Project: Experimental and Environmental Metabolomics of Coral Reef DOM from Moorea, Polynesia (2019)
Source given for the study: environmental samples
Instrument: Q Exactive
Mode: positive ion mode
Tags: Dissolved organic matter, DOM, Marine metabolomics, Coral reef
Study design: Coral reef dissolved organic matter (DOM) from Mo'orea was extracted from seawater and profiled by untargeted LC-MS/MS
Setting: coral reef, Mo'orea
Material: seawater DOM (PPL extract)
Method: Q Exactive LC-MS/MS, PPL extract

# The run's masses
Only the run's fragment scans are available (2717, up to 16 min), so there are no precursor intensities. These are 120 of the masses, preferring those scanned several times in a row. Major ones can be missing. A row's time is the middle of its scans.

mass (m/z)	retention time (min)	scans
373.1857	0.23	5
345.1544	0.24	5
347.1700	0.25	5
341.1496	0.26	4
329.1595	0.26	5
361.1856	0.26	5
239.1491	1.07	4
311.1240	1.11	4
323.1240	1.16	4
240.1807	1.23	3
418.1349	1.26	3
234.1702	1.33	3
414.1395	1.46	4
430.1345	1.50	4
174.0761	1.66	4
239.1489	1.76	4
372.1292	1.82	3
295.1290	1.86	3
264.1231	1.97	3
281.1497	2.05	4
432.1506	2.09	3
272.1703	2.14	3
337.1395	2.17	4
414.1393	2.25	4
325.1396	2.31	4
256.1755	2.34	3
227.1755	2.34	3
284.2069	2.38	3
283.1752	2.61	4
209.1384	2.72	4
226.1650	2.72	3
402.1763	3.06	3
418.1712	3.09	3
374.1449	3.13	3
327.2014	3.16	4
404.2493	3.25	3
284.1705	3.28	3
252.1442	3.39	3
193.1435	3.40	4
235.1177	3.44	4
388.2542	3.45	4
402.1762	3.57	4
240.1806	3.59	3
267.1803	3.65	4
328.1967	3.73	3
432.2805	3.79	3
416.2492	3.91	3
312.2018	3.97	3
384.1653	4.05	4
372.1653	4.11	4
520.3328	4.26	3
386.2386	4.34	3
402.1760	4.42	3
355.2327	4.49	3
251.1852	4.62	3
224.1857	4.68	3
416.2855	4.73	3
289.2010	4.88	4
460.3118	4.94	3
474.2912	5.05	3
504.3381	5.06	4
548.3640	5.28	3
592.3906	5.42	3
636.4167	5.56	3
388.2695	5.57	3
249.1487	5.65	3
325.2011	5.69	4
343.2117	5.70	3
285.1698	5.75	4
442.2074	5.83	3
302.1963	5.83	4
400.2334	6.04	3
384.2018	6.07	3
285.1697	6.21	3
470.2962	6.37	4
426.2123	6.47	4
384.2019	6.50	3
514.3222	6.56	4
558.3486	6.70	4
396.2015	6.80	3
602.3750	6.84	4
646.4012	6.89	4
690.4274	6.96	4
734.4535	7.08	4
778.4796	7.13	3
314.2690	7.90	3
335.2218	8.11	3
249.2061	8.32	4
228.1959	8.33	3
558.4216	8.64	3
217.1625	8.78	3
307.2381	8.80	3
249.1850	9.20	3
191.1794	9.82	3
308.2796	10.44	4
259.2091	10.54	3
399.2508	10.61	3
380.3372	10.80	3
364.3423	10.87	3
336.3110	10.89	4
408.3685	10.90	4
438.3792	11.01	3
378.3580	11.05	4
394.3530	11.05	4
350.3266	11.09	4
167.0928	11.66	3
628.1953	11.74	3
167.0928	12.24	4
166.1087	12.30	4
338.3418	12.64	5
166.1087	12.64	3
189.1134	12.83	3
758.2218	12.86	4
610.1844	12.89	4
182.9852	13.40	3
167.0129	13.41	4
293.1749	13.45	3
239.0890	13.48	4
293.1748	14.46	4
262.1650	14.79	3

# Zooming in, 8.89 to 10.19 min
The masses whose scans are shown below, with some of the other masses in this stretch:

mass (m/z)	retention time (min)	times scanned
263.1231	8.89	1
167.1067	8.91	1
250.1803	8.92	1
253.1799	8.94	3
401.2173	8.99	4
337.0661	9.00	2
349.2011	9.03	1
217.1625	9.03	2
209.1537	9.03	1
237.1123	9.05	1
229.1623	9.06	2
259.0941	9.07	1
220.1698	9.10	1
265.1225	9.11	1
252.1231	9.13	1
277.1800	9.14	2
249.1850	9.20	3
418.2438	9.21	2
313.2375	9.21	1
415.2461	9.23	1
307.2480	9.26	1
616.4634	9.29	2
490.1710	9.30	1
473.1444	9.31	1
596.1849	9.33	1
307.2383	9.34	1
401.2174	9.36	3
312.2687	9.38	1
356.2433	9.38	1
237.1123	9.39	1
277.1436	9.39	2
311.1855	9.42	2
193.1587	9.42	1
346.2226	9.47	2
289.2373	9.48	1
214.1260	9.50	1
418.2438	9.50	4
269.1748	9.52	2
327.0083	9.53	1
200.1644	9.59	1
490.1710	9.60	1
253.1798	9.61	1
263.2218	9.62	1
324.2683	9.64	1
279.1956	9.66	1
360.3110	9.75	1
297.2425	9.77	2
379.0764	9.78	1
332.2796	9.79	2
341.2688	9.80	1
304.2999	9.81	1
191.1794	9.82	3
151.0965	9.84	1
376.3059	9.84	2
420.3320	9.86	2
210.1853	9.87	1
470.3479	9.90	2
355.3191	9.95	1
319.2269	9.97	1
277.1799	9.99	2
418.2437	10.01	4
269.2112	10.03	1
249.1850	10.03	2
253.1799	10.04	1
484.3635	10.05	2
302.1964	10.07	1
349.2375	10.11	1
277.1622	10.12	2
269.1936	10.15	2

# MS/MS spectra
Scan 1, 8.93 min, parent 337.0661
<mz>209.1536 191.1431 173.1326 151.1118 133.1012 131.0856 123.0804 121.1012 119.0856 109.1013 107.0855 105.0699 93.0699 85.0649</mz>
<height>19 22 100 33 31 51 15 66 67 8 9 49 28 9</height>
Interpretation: Low-mass fragments fit 133.1012 C10H13+, 131.0856 C10H11+, 123.0804 C8H11O+, 121.1012 C9H13+, 119.0856 C9H11+, 109.1013 C8H13+, 107.0855 C8H11+, 105.0699 C8H9+, 93.0699 C7H9+, 85.0649 C5H9O+. Ranked ion formulas (unconfirmed): C14H18BrN4O+, score 0.14; C17H18ClO3S+, score 0.13.

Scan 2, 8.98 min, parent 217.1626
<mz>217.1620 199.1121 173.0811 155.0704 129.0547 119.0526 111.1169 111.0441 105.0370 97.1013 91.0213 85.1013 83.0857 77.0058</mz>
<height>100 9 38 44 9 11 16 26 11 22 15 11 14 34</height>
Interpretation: C12H25OS+; most likely C12H24OS as [M+H]+. No structure assigned. This scan alone may not settle the call.
Peak formulas, by exact mass: 77.0058 C2H5OS+; 83.0857 C6H11+; 85.1013 C6H13+; 91.0213 C3H7OS+; 97.1013 C7H13+; 105.0370 C4H9OS+; 111.1169 C8H15+; 119.0526 C5H11OS+ (loss of C7H14); 217.1620 C12H25OS+ precursor

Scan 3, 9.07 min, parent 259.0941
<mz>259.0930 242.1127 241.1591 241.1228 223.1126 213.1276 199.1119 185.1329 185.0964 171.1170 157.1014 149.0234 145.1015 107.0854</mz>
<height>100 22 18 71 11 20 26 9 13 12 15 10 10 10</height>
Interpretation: Composition C13H16NaO4+; not identified further. Another ion of the same compound would help confirm this.

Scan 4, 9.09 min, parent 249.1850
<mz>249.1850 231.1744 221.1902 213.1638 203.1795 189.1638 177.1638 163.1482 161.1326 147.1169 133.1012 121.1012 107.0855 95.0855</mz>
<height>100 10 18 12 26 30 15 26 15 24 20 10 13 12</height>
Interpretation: Composition C16H25O2+; not identified further.
Peak formulas, by exact mass: 95.0855 C7H11+; 107.0855 C8H11+; 121.1012 C9H13+; 133.1012 C10H13+; 147.1169 C11H15+; 161.1326 C12H17+ (loss of C4H8O2); 163.1482 C12H19+ (loss of C4H6O2); 177.1638 C13H21+ (loss of C3H4O2); 189.1638 C14H21+ (loss of C2H4O2); 203.1795 C15H23+ (loss of CH2O2); 213.1638 C16H21+ (loss of 2 H2O); 221.1902 C15H25O+ (loss of CO); 231.1744 C16H23O+ (loss of H2O); 249.1850 C16H25O2+ precursor

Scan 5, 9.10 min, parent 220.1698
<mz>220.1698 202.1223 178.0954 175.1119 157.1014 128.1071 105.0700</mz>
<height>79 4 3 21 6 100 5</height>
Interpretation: C14H22NO+; most likely C14H21NO as [M+H]+. No structure assigned.
Peak formulas, by exact mass: 105.0700 C8H9+; 128.1071 C7H14NO+ (loss of C7H8); 157.1014 C12H13+; 175.1119 C12H15O+ (loss of C2H7N); 220.1698 C14H22NO+ precursor

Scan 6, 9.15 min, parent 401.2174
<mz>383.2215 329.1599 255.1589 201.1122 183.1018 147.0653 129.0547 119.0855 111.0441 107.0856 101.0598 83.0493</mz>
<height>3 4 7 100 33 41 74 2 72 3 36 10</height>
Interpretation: Composition C20H33O8+; not identified further. Likely class: Carboxylic acids and derivatives.
Peak formulas, by exact mass: 83.0493 C5H7O+; 101.0598 C5H9O2+; 111.0441 C6H7O2+; 129.0547 C6H9O3+; 147.0653 C6H11O4+; 183.1018 C10H15O3+; 201.1122 C10H17O4+; 255.1589 C14H23O4+

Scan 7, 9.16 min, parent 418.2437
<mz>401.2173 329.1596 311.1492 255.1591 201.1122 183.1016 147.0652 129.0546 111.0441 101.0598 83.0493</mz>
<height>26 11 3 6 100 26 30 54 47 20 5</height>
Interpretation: Level 3: C20H32O8 | [M+NH4]+ | (AA-BD)2 cylic or isomer | O=C1CCCCC(=O)OCCCCOC(=O)CCCCC(=O)OCCCCO1.
Peak formulas, by exact mass: 83.0493 C5H7O+; 101.0598 C5H9O2+; 111.0441 C6H7O2+; 129.0546 C6H9O3+; 147.0652 C6H11O4+; 183.1016 C10H15O3+; 201.1122 C10H17O4+; 255.1591 C14H23O4+; 401.2173 C20H33O8+ (loss of NH3)

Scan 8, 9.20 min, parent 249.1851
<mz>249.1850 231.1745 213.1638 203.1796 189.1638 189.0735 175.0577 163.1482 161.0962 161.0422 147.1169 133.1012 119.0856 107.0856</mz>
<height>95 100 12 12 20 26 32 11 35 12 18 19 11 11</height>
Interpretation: Composition C16H25O2+; not identified further.
Peak formulas, by exact mass: 107.0856 C8H11+; 119.0856 C9H11+; 133.1012 C10H13+; 147.1169 C11H15+; 161.0962 C11H13O+ (loss of C5H12O); 163.1482 C12H19+ (loss of C4H6O2); 189.1638 C14H21+ (loss of C2H4O2); 203.1796 C15H23+ (loss of CH2O2); 213.1638 C16H21+ (loss of 2 H2O); 231.1745 C16H23O+ (loss of H2O); 249.1850 C16H25O2+ precursor

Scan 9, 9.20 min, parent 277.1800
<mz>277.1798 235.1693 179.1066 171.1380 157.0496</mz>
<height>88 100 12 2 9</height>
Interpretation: Composition C17H25O3+; not identified further.
Peak formulas, by exact mass: 179.1066 C11H15O2+ (loss of C6H10O); 235.1693 C15H23O2+ (loss of C2H2O); 277.1798 C17H25O3+ precursor

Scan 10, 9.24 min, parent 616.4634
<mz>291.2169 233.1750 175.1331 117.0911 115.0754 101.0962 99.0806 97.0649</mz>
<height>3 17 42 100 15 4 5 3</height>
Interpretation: [M+NH4]+ of C30H62O11: PPG (10), CC(O)COC(C)COC(C)COC(C)COC(C)COC(C)COC(C)COC(C)COC(C)COC(C)CO, or an isomer much like it. Likely class: Organooxygen compounds.
Structure candidates for C30H62O11 [M+NH4]+, most likely first: PPG (10), CC(O)COC(C)COC(C)COC(C)COC(C)COC(C)COC(C)COC(C)COC(C)COC(C)CO: 0.48; CC(O)COC(C)COC(C)COC(C)COC(C)COCC(C)OCC(C)OCC(C)OCC(C)OCC(C)O: 0.10; other: 0.42
Peak formulas, by exact mass: 99.0806 C6H11O+; 101.0962 C6H13O+; 115.0754 C6H11O2+; 117.0911 C6H13O2+; 175.1331 C9H19O3+; 233.1750 C12H25O4+

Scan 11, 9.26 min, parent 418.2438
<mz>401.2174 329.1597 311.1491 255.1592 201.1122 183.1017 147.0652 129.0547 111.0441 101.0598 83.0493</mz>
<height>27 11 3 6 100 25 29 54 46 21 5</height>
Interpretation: [M+NH4]+ of C20H32O8. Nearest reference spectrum (AA-BD)2 cylic, C1CCCOC(=O)CCCCC(=O)OCCCCOC(=O)CCCCC(=O)O1; the fit is partial, so an isomer is as likely.
Peak formulas, by exact mass: 83.0493 C5H7O+; 101.0598 C5H9O2+; 111.0441 C6H7O2+; 129.0547 C6H9O3+; 147.0652 C6H11O4+; 183.1017 C10H15O3+; 201.1122 C10H17O4+; 255.1592 C14H23O4+; 401.2174 C20H33O8+ (loss of NH3)

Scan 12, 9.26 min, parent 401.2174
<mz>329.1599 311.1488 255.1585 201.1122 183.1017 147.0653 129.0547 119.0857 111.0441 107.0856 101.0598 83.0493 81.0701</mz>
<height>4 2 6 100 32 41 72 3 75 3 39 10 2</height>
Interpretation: Composition C20H33O8+; not identified further.
Peak formulas, by exact mass: 83.0493 C5H7O+; 101.0598 C5H9O2+; 111.0441 C6H7O2+; 129.0547 C6H9O3+; 147.0653 C6H11O4+; 183.1017 C10H15O3+; 201.1122 C10H17O4+; 255.1585 C14H23O4+

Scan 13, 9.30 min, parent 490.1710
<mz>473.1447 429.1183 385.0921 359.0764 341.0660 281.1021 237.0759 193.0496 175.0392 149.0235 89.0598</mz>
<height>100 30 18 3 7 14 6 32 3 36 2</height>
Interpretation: C24H28NO10+; most likely C24H24O10 as [M+NH4]+. No structure assigned.
Structure candidates for C24H24O10 [M+NH4]+, most likely first: O=C1OCCOCCOC(=O)c2ccc(cc2)C(=O)OCCOCCOC(=O)c2ccc1cc2: 0.22; O=C1OCCOCCOC(=O)c2cccc(c2)C(=O)OCCOCCOC(=O)c2cccc1c2: 0.13; O=C1OCCOCCOC(=O)c2ccccc2C(=O)OCCOCCOC(=O)c2ccccc21: 0.05; other: 0.60
Peak formulas, by exact mass: 149.0235 C8H5O3+; 193.0496 C10H9O4+; 237.0759 C12H13O5+; 281.1021 C14H17O6+; 341.0660 C18H13O7+; 385.0921 C20H17O8+; 429.1183 C22H21O9+ (loss of C2H7NO); 473.1447 C24H25O10+ (loss of NH3)

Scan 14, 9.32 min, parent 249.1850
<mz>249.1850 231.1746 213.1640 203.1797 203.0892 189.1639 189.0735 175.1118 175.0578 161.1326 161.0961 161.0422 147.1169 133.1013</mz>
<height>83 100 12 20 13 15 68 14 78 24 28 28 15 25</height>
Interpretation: Composition C16H25O2+; not identified further.
Peak formulas, by exact mass: 133.1013 C10H13+; 147.1169 C11H15+; 161.0961 C11H13O+ (loss of C5H12O); 161.1326 C12H17+ (loss of C4H8O2); 175.1118 C12H15O+ (loss of C4H10O); 189.1639 C14H21+ (loss of C2H4O2); 203.1797 C15H23+ (loss of CH2O2); 213.1640 C16H21+ (loss of 2 H2O); 231.1746 C16H23O+ (loss of H2O); 249.1850 C16H25O2+ precursor

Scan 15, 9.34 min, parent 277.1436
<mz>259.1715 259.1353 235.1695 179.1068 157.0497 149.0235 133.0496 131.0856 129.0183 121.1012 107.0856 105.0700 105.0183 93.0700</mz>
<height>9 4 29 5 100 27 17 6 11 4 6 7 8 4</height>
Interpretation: Composition C16H21O4+; not identified further.
Peak formulas, by exact mass: 93.0700 C7H9+; 105.0183 C3H5O4+; 105.0700 C8H9+; 107.0856 C8H11+; 121.1012 C9H13+; 129.0183 C5H5O4+; 131.0856 C10H11+; 133.0496 C5H9O4+; 149.0235 C8H5O3+; 157.0497 C7H9O4+; 179.1068 C11H15O2+ (loss of C5H6O2)

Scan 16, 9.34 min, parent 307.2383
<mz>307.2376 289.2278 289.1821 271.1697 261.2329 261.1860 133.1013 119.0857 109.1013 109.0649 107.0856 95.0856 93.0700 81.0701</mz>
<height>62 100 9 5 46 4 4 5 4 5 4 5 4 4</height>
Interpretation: C18H31N2O2+; most likely C18H30N2O2 as [M+H]+. No structure assigned.
Peak formulas, by exact mass: 95.0856 C7H11+; 107.0856 C8H11+; 109.0649 C7H9O+; 119.0857 C9H11+; 261.2329 C17H29N2+ (loss of CH2O2); 289.2278 C18H29N2O+ (loss of H2O); 307.2376 C18H31N2O2+ precursor

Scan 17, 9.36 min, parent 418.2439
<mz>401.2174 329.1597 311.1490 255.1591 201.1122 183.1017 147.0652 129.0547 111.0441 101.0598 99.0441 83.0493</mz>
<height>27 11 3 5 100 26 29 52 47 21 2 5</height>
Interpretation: Level 3: C20H32O8 | [M+NH4]+ | (AA-BD)2 cylic or isomer | O=C1CCCCC(=O)OCCCCOC(=O)CCCCC(=O)OCCCCO1.
Peak formulas, by exact mass: 83.0493 C5H7O+; 101.0598 C5H9O2+; 111.0441 C6H7O2+; 129.0547 C6H9O3+; 147.0652 C6H11O4+; 183.1017 C10H15O3+; 201.1122 C10H17O4+; 255.1591 C14H23O4+; 401.2174 C20H33O8+ (loss of NH3)

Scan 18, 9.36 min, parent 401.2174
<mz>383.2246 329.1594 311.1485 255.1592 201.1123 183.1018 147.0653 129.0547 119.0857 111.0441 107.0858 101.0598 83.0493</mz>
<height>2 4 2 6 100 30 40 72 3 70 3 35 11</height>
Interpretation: Composition C20H33O8+; not identified further.
Peak formulas, by exact mass: 83.0493 C5H7O+; 101.0598 C5H9O2+; 111.0441 C6H7O2+; 129.0547 C6H9O3+; 147.0653 C6H11O4+; 183.1018 C10H15O3+; 201.1123 C10H17O4+; 255.1592 C14H23O4+; 329.1594 C16H25O7+ (loss of C4H8O)

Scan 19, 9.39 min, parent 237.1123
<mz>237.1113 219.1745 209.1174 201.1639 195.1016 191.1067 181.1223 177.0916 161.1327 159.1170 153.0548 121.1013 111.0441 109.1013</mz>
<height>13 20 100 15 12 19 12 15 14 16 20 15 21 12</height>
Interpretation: Composition C13H17O4+; not identified further.
Peak formulas, by exact mass: 109.1013 C8H13+; 111.0441 C6H7O2+; 121.1013 C9H13+; 153.0548 C8H9O3+ (loss of C5H8O); 159.1170 C12H15+ (loss of CH2O4); 177.0916 C11H13O2+ (loss of C2H4O2); 181.1223 C11H17O2+ (loss of C2O2); 191.1067 C12H15O2+ (loss of CH2O2); 195.1016 C11H15O3+ (loss of C2H2O); 209.1174 C12H17O3+ (loss of CO); 237.1113 C13H17O4+ precursor

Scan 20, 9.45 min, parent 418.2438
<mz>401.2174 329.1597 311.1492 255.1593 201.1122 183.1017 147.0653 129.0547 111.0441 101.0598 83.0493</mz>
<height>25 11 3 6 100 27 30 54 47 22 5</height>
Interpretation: C20H32O8, [M+NH4]+: (AA-BD)2 cylic or an isomer (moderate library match). O=C1CCCCC(=O)OCCCCOC(=O)CCCCC(=O)OCCCCO1.
Peak formulas, by exact mass: 83.0493 C5H7O+; 101.0598 C5H9O2+; 111.0441 C6H7O2+; 129.0547 C6H9O3+; 147.0653 C6H11O4+; 183.1017 C10H15O3+; 201.1122 C10H17O4+; 255.1593 C14H23O4+; 401.2174 C20H33O8+ (loss of NH3)

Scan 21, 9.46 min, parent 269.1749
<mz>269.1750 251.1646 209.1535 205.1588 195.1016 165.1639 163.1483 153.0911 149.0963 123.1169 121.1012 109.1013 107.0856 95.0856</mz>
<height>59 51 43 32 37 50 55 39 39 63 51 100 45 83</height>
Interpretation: Composition C15H25O4+; not identified further.
Peak formulas, by exact mass: 95.0856 C7H11+; 107.0856 C8H11+; 109.1013 C8H13+; 121.1012 C9H13+; 123.1169 C9H15+; 149.0963 C10H13O+; 153.0911 C9H13O2+; 163.1483 C12H19+; 165.1639 C12H21+; 195.1016 C11H15O3+ (loss of C4H10O); 205.1588 C14H21O+ (loss of CH2O2 + H2O); 209.1535 C13H21O2+ (loss of C2H4O2); 251.1646 C15H23O3+ (loss of H2O); 269.1750 C15H25O4+ precursor

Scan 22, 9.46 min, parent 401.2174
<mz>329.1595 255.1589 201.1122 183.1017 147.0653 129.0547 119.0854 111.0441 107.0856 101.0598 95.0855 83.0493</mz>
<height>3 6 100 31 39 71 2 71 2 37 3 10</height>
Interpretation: Composition C20H33O8+; not identified further.
Peak formulas, by exact mass: 83.0493 C5H7O+; 101.0598 C5H9O2+; 111.0441 C6H7O2+; 129.0547 C6H9O3+; 147.0653 C6H11O4+; 183.1017 C10H15O3+; 201.1122 C10H17O4+; 255.1589 C14H23O4+

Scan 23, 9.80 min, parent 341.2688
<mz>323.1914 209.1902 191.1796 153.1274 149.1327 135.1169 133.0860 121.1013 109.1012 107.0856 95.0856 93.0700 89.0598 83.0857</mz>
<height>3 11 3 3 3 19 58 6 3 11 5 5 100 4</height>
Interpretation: C20H37O4+; most likely C20H36O4 as [M+H]+. No structure assigned.
Peak formulas, by exact mass: 93.0700 C7H9+; 95.0856 C7H11+; 107.0856 C8H11+; 121.1013 C9H13+; 135.1169 C10H15+; 209.1902 C14H25O+

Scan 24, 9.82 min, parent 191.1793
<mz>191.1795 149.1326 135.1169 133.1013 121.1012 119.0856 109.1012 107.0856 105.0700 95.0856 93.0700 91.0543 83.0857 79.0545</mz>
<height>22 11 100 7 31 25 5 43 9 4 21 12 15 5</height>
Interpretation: Composition C14H23+; not identified further. May be an in-source fragment.
Peak formulas, by exact mass: 79.0545 C6H7+; 83.0857 C6H11+; 91.0543 C7H7+; 93.0700 C7H9+ (loss of C7H14); 95.0856 C7H11+ (loss of C7H12); 105.0700 C8H9+ (loss of C6H14); 107.0856 C8H11+ (loss of C6H12); 109.1012 C8H13+ (loss of C6H10); 119.0856 C9H11+ (loss of C5H12); 121.1012 C9H13+ (loss of C5H10); 133.1013 C10H13+ (loss of C4H10); 135.1169 C10H15+ (loss of C4H8); 149.1326 C11H17+ (loss of C3H6); 191.1795 C14H23+ precursor

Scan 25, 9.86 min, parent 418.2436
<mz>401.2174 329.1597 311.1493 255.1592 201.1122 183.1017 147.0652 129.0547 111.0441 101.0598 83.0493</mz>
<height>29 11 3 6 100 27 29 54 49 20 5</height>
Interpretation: Level 3: C20H32O8 | [M+NH4]+ | (AA-BD)2 cylic or isomer | O=C1CCCCC(=O)OCCCCOC(=O)CCCCC(=O)OCCCCO1.
Peak formulas, by exact mass: 83.0493 C5H7O+; 101.0598 C5H9O2+; 111.0441 C6H7O2+; 129.0547 C6H9O3+; 147.0652 C6H11O4+; 183.1017 C10H15O3+; 201.1122 C10H17O4+; 255.1592 C14H23O4+; 401.2174 C20H33O8+ (loss of NH3)

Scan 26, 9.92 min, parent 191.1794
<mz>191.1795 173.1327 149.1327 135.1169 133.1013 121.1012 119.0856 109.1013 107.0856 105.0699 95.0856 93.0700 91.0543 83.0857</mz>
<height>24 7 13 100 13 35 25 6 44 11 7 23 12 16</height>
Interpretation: Composition C14H23+; not identified further.
Peak formulas, by exact mass: 83.0857 C6H11+; 91.0543 C7H7+; 93.0700 C7H9+ (loss of C7H14); 95.0856 C7H11+ (loss of C7H12); 105.0699 C8H9+ (loss of C6H14); 107.0856 C8H11+ (loss of C6H12); 109.1013 C8H13+ (loss of C6H10); 119.0856 C9H11+ (loss of C5H12); 121.1012 C9H13+ (loss of C5H10); 133.1013 C10H13+ (loss of C4H10); 135.1169 C10H15+ (loss of C4H8); 149.1327 C11H17+ (loss of C3H6); 191.1795 C14H23+ precursor

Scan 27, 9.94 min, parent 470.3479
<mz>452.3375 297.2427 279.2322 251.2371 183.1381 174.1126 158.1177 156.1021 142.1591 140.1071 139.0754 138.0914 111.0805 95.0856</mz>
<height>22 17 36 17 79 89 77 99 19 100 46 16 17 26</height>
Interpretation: Composition C26H48NO6+; not identified further.
Peak formulas, by exact mass: 95.0856 C7H11+; 111.0805 C7H11O+; 138.0914 C8H12NO+; 139.0754 C8H11O2+; 140.1071 C8H14NO+; 142.1591 C9H20N+; 156.1021 C8H14NO2+; 158.1177 C8H16NO2+; 174.1126 C8H16NO3+; 183.1381 C11H19O2+; 251.2371 C17H31O+; 279.2322 C18H31O2+; 297.2427 C18H33O3+; 452.3375 C26H46NO5+ (loss of H2O)

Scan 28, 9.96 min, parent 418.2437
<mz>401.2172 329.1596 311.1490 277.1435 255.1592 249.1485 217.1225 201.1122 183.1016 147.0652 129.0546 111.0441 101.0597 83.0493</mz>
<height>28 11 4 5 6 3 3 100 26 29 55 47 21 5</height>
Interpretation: Composition C20H36NO8+; not identified further.
Peak formulas, by exact mass: 83.0493 C5H7O+; 101.0597 C5H9O2+; 111.0441 C6H7O2+; 129.0546 C6H9O3+; 147.0652 C6H11O4+; 183.1016 C10H15O3+; 201.1122 C10H17O4+; 255.1592 C14H23O4+; 329.1596 C16H25O7+ (loss of C4H11NO); 401.2172 C20H33O8+ (loss of NH3)

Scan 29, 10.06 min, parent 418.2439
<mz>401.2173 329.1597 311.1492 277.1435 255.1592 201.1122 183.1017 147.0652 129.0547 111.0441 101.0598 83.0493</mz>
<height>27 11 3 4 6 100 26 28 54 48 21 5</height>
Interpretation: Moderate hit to (AA-BD)2 cylic, O=C1CCCCC(=O)OCCCCOC(=O)CCCCC(=O)OCCCCO1; C20H32O8 as [M+NH4]+. The formula is firmer than the structure.
Peak formulas, by exact mass: 83.0493 C5H7O+; 101.0598 C5H9O2+; 111.0441 C6H7O2+; 129.0547 C6H9O3+; 147.0652 C6H11O4+; 183.1017 C10H15O3+; 201.1122 C10H17O4+; 255.1592 C14H23O4+; 401.2173 C20H33O8+ (loss of NH3)

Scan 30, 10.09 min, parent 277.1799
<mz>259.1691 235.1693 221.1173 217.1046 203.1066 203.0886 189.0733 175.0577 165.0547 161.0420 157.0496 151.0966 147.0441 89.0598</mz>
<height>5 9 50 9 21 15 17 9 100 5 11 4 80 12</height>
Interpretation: Composition C17H25O3+; not identified further.
Peak formulas, by exact mass: 147.0441 C9H7O2+; 165.0547 C9H9O3+; 203.1066 C13H15O2+ (loss of C4H10O); 221.1173 C13H17O3+ (loss of C4H8); 235.1693 C15H23O2+ (loss of C2H2O); 259.1691 C17H23O2+ (loss of H2O)

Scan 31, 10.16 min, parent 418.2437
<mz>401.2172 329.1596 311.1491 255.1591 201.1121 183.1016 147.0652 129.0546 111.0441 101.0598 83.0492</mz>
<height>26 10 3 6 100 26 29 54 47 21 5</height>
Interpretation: [M+NH4]+ of C20H32O8. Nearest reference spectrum (AA-BD)2 cylic, O=C1CCCCC(=O)OCCCCOC(=O)CCCCC(=O)OCCCCO1; the fit is partial, so an isomer is as likely.
Peak formulas, by exact mass: 83.0492 C5H7O+; 101.0598 C5H9O2+; 111.0441 C6H7O2+; 129.0546 C6H9O3+; 147.0652 C6H11O4+; 183.1016 C10H15O3+; 201.1121 C10H17O4+; 255.1591 C14H23O4+; 401.2172 C20H33O8+ (loss of NH3)

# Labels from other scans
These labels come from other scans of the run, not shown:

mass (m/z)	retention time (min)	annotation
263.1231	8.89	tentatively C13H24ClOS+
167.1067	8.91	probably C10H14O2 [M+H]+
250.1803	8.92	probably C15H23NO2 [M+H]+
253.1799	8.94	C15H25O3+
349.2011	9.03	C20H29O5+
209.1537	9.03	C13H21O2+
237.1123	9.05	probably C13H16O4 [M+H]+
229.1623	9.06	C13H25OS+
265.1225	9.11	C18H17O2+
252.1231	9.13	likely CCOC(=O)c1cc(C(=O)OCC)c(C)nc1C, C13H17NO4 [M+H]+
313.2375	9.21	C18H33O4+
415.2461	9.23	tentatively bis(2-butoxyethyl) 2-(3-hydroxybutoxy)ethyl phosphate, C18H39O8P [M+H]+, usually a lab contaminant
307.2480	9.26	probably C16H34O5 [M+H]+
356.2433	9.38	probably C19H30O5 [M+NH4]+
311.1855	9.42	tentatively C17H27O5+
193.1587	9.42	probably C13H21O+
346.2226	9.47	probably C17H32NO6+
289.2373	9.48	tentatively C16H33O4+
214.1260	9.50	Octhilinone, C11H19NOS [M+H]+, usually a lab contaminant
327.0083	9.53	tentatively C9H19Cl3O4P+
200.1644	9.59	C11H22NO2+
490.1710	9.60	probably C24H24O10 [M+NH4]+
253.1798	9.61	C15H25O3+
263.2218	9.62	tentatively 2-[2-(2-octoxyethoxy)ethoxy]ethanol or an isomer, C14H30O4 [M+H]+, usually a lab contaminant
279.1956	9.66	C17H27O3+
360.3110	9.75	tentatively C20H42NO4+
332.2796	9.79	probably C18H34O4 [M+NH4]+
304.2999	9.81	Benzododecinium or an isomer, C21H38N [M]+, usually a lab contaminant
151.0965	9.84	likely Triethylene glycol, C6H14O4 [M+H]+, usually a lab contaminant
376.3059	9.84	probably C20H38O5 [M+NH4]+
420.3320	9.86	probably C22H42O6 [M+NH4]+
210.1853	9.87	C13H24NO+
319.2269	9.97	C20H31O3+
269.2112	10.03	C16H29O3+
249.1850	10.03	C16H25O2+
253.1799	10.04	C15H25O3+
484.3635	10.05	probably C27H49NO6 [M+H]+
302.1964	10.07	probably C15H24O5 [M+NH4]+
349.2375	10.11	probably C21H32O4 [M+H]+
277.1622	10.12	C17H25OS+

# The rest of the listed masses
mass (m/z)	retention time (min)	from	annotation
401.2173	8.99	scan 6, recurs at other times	C20H33O8+ (perhaps background, or a peak's tail)
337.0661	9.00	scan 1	unlabelled
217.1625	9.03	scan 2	probably C12H24OS [M+H]+
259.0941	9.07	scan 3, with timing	probably [M+Na]+ of the molecule that gives 237.1123 (C13H16O4)
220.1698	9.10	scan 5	probably C14H21NO [M+H]+
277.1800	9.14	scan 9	C17H25O3+
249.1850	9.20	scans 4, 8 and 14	C16H25O2+
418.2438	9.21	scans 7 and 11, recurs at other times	tentatively (AA-BD)2 cylic or an isomer, C20H32O8 [M+NH4]+, usually a lab contaminant (perhaps background, or a peak's tail)
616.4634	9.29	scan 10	PPG (10) or an isomer, C30H62O11 [M+NH4]+, usually a lab contaminant
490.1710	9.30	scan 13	probably C24H24O10 [M+NH4]+
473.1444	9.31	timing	probably [M+H]+ of the molecule that gives 490.1710 (C24H24O10)
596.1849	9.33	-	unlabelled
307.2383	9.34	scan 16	probably C18H30N2O2 [M+H]+
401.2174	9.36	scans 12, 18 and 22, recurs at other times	C20H33O8+ (perhaps background, or a peak's tail)
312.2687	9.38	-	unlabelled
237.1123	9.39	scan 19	C13H17O4+
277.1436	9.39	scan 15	C16H21O4+
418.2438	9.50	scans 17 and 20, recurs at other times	tentatively (AA-BD)2 cylic or an isomer, C20H32O8 [M+NH4]+, usually a lab contaminant (perhaps background, or a peak's tail)
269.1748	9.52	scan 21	C15H25O4+
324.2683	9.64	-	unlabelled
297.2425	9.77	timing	probably [M+H-H2O]+ of the molecule that gives 332.2796 (C18H34O4)
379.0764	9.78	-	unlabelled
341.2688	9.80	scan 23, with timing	probably [M+H-H2O]+ of the molecule that gives 376.3059 (C20H38O5)
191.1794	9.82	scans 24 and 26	C14H23+
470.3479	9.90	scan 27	C26H48NO6+
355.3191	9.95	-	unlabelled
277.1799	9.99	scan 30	C17H25O3+
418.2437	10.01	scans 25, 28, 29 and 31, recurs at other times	tentatively (AA-BD)2 cylic or an isomer, C20H32O8 [M+NH4]+, usually a lab contaminant (perhaps background, or a peak's tail)
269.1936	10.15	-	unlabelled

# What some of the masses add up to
- At 9.05 min, 2 masses probably come from one molecule, C13H16O4: 237.1123 [M+H]+ and 259.0941 [M+Na]+.
- At 9.30 min, 2 masses probably come from one molecule, C24H24O10: 490.1710 [M+NH4]+ and 473.1444 [M+H]+.
- At 9.79 min, 2 masses probably come from one molecule, C18H34O4: 332.2796 [M+NH4]+ and 297.2425 [M+H-H2O]+.
- At 9.84 min, 2 masses probably come from one molecule, C20H38O5: 376.3059 [M+NH4]+ and 341.2688 [M+H-H2O]+.